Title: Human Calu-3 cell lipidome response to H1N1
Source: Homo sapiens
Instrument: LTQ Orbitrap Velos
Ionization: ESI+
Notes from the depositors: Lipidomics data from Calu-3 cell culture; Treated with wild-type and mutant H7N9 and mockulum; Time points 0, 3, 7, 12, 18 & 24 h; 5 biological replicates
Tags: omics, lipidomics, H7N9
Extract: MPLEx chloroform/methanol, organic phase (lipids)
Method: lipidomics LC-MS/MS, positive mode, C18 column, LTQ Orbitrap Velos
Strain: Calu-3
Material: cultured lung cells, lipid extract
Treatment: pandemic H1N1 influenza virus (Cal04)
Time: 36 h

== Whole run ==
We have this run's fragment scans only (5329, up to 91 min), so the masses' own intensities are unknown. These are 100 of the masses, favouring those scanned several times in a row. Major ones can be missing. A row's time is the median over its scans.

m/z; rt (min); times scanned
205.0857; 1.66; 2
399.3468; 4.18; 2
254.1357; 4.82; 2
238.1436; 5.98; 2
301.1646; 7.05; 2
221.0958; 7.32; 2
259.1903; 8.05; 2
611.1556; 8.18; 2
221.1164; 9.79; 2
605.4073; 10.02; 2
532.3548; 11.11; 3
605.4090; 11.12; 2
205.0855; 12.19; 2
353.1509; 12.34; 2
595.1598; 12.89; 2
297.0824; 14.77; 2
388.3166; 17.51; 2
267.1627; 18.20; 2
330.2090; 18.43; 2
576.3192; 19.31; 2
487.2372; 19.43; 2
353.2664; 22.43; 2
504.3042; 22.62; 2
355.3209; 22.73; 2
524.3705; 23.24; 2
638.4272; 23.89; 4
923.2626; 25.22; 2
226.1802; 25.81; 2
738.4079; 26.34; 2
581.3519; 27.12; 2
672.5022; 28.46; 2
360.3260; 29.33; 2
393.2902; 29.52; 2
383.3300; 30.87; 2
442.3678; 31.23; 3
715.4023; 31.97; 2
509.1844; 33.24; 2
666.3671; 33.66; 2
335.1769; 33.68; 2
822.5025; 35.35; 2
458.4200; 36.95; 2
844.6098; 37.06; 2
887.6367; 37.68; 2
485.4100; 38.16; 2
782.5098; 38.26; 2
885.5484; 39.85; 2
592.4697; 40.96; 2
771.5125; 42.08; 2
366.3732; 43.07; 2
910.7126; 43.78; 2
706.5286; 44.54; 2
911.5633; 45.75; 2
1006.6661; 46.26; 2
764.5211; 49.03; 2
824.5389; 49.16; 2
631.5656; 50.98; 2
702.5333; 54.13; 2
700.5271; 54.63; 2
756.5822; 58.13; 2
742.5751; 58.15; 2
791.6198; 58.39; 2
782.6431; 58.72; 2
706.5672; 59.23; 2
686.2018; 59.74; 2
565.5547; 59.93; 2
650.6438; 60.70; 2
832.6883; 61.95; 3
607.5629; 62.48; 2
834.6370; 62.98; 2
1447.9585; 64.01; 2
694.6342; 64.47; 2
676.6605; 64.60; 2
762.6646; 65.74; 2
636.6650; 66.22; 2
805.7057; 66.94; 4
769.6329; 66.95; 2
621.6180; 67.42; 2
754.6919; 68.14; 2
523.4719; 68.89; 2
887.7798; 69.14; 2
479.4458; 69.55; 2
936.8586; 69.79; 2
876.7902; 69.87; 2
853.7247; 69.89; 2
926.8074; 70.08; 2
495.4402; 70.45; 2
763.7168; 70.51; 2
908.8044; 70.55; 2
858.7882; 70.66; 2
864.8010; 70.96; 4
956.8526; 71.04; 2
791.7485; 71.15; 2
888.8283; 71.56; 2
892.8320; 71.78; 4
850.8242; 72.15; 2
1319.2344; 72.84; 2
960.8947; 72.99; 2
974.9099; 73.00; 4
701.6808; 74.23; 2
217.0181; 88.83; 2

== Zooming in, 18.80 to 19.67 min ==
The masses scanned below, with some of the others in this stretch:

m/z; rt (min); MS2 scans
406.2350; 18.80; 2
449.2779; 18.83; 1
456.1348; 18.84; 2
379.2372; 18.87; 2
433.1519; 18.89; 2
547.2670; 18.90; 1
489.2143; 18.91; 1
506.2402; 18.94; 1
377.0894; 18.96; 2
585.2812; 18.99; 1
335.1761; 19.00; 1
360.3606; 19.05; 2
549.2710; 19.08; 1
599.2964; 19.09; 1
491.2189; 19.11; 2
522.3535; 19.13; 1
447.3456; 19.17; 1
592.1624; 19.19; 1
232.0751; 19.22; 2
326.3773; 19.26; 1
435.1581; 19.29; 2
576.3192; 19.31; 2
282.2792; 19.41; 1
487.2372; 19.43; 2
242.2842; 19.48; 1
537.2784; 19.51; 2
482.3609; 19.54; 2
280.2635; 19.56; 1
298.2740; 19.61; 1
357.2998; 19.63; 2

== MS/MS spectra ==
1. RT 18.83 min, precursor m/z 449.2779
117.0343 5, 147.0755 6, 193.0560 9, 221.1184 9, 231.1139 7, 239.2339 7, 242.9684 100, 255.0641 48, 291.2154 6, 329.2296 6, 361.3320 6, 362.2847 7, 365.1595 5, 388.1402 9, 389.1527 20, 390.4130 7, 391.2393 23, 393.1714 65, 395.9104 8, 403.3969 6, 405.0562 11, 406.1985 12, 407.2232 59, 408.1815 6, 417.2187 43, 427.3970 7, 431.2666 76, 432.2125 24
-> Mass differences fit H2O to 431.2666. Small ions: 147.0755 C5H11N2O3+. Formula: undetermined. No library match.

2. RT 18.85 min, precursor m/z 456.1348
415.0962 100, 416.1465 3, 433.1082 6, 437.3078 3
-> Candidate ion formulas, none certain: C16H26NO14+ 0.42. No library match.

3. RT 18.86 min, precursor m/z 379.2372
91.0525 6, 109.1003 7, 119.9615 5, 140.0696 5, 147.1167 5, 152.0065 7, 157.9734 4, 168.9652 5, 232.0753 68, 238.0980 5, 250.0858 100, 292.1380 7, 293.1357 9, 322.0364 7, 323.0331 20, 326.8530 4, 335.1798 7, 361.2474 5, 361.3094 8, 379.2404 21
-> Small ions: 109.1003 C8H13+. Candidate ion formulas, none certain: C24H31N2O2+ 0.18. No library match.

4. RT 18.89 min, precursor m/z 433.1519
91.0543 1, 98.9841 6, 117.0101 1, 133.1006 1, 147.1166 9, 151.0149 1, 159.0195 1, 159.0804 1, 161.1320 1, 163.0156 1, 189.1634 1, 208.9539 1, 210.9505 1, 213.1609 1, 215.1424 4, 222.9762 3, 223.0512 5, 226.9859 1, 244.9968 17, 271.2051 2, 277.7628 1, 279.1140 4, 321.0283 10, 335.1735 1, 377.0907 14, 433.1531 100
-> Mass differences fit C4H8 to 377.0907. Candidate ion formulas, none certain: C21H26N2O6P+ 0.55. If right, neutral C21H25N2O6P, [M+H]+. Under C21H26N2O6P+: assigned product ions: 377.0907 C17H18N2O6P+, 321.0283 C13H10N2O6P+, 244.9968 C7H6N2O6P+, 226.9859 C7H4N2O5P+, 215.1424 C15H19O+, 189.1634 C14H21+, 163.0156 C5H8O4P+, 161.1320 C12H17+, 159.0804 C11H11O+, 151.0149 C4H8O4P+, 147.1166 C11H15+, 98.9841 H4O4P+. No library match.

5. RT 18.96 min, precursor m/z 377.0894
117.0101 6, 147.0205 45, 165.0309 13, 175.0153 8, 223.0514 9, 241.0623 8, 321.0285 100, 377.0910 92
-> Reads as calcium adduct ion (CaC17H21O7+). A better scan would help confirm this.

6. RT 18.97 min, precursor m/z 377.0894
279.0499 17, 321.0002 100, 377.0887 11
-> Reads as calcium adduct ion (CaC17H21O7+). A better scan would help confirm this.

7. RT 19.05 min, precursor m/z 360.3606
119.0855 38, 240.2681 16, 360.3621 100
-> Tentatively (4-ethylphenyl)methyl-dimethyl-tetradecylazanium, CCCCCCCCCCCCCC[N+](C)(C)Cc1ccc(CC)cc1 or a related isomer (C25H46N, [M]+).
Annotated peaks: m/z 119.0855 C9H11+; m/z 240.2681 C16H34N+; m/z 360.3621 C25H46N+ (precursor)
Ranked candidates for C25H46N [M]+: (4-ethylphenyl)methyl-dimethyl-tetradecylazanium, CCCCCCCCCCCCCC[N+](C)(C)Cc1ccc(CC)cc1, p=0.37; other, p=0.63

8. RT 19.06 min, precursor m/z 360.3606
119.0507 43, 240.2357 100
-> Ion formula C25H46N+; adduct and structure open. A better scan would help confirm this.

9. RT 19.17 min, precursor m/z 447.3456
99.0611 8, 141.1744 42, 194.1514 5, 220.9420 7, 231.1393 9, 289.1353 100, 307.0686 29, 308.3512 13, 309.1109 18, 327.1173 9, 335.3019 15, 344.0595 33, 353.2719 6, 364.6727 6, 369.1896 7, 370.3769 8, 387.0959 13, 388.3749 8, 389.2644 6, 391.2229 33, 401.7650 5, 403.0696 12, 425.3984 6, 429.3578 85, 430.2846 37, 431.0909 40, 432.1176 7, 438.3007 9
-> Ion formula probably C28H47O4+. A better scan would help confirm this. Some main peaks are unassigned, so the spectrum may be mixed.

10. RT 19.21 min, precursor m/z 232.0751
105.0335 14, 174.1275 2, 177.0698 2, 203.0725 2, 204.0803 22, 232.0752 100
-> Tentatively 2-Cyano-3,3-diphenylacrylic acid, N#CC(C(=O)O)=C(c1ccccc1)c1ccccc1 or a related isomer (C16H11NO2, [M+H-H2O]+).
Annotated peaks: m/z 105.0335 C7H5O+; m/z 177.0698 C14H9+ loss of C2HNO; m/z 204.0803 C15H10N+ loss of CO; m/z 232.0752 C16H10NO+ (precursor)
Ranked candidates for C16H11NO2 [M+H-H2O]+: 2-Cyano-3,3-diphenylacrylic acid, N#CC(C(=O)O)=C(c1ccccc1)c1ccccc1, p=0.40; other, p=0.60

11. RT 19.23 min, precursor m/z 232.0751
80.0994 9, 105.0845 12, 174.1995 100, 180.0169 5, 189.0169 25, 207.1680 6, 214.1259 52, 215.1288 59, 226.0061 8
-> Ion formula C16H10NO+; adduct and structure open. A better scan would help confirm this. Some main peaks are unassigned, so the spectrum may be mixed.

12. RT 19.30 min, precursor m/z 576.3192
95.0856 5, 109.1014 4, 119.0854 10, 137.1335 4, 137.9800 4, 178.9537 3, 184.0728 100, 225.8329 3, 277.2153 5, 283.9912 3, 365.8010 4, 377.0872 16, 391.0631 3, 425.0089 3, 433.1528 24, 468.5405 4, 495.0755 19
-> Small ions: 119.0854 C9H11+, 95.0856 C7H11+. Candidate ion formulas, none certain: C26H53NNaO7P2+ 0.18. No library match.

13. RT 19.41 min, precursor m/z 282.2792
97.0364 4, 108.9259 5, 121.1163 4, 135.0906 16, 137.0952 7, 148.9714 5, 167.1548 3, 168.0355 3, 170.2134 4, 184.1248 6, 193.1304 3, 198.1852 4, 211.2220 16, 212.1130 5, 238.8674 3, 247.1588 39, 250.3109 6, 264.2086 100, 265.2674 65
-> Ion formula probably C18H36NO+.

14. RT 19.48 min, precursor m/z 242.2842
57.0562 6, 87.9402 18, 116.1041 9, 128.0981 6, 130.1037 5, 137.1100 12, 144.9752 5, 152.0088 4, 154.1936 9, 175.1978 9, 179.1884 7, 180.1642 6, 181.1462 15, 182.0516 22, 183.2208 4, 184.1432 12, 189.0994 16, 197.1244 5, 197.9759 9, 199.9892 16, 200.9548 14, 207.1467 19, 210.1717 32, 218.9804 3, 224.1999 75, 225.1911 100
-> Ion formula probably C16H36N+.

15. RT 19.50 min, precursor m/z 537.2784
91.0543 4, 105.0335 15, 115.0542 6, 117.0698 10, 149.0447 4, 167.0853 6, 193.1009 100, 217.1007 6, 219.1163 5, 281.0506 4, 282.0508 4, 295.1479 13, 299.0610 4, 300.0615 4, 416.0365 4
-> Small ions: 117.0698 C9H9+, 115.0542 C9H7+. Formula: undetermined. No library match.

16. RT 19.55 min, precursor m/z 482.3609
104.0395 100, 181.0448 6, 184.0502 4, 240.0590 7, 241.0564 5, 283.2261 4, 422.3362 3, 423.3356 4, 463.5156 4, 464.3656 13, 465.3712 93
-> Ion formula C24H53NO6P+; adduct and structure open. A better scan would help confirm this.

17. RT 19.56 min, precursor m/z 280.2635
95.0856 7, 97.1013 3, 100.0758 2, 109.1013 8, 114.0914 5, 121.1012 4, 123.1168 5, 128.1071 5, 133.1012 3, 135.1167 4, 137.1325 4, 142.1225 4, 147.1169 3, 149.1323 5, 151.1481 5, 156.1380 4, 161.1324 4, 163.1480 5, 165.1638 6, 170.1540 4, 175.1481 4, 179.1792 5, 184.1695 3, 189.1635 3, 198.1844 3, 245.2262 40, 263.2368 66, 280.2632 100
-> Ion formula C18H34NO+; adduct and structure open. Class: Fatty Acyls.
Annotated peaks: m/z 95.0856 C7H11+; m/z 97.1013 C7H13+; m/z 109.1013 C8H13+; m/z 114.0914 C6H12NO+; m/z 121.1012 C9H13+; m/z 123.1168 C9H15+; m/z 128.1071 C7H14NO+; m/z 133.1012 C10H13+; m/z 135.1167 C10H15+; m/z 137.1325 C10H17+; m/z 142.1225 C8H16NO+; m/z 147.1169 C11H15+; m/z 149.1323 C11H17+; m/z 151.1481 C11H19+; m/z 156.1380 C9H18NO+; m/z 163.1480 C12H19+; m/z 165.1638 C12H21+; m/z 170.1540 C10H20NO+; m/z 179.1792 C13H23+; m/z 184.1695 C11H22NO+ loss of C7H12; m/z 198.1844 C12H24NO+ loss of C6H10; m/z 245.2262 C18H29+ loss of H2O + NH3; m/z 263.2368 C18H31O+ loss of NH3; m/z 280.2632 C18H34NO+ (precursor)

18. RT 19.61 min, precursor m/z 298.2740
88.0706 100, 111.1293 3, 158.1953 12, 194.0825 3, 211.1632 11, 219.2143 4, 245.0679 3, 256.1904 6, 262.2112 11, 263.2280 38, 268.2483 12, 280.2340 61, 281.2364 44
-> Ion formula probably C18H36NO2+.

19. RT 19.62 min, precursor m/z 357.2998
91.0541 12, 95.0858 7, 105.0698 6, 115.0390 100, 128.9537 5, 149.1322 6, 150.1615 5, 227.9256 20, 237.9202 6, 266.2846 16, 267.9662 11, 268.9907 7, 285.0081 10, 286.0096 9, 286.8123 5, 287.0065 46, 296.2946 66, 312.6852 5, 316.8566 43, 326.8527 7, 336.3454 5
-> C21H41O4+; most likely C21H40O4 as [M+H]+. No structure assigned.

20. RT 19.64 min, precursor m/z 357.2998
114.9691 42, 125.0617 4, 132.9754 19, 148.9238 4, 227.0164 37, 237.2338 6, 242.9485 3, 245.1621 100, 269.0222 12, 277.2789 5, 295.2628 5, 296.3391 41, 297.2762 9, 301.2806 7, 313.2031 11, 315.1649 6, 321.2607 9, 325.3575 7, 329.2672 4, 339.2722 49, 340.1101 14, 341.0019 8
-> Ion formula probably C21H41O4+. A better scan would help confirm this. Some main peaks are unassigned, so the spectrum may be mixed.

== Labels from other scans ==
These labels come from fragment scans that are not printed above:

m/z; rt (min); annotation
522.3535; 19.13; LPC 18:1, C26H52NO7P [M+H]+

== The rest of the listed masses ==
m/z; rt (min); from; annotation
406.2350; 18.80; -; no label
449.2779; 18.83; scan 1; no label
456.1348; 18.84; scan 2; no label
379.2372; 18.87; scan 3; no label
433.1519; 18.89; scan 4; no label
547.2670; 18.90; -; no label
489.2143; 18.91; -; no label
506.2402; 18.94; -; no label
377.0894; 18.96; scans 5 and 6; probably a calcium adduct ion
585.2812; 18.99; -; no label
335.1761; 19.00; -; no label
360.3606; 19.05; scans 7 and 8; tentatively (4-ethylphenyl)methyl-dimethyl-tetradecylazanium or an isomer, C25H46N [M]+, usually a lab contaminant
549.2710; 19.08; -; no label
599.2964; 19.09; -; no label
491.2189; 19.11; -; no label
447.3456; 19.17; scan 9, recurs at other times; tentatively C28H47O4+ (the spectrum may be mixed) (perhaps background, or a peak's tail)
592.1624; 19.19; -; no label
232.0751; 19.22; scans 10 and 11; tentatively 2-Cyano-3,3-diphenylacrylic acid or an isomer, C16H11NO2 [M+H-H2O]+
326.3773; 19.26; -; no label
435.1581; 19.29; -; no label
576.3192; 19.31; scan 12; no label
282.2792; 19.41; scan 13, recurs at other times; tentatively C18H36NO+ (perhaps background, or a peak's tail)
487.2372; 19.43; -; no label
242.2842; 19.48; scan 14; tentatively C16H36N+
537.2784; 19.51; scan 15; no label
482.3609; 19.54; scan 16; probably C24H53NO6P+
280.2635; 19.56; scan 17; C18H34NO+
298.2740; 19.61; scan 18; tentatively C18H36NO2+
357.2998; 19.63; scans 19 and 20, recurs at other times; probably C21H40O4 [M+H]+ (perhaps background, or a peak's tail)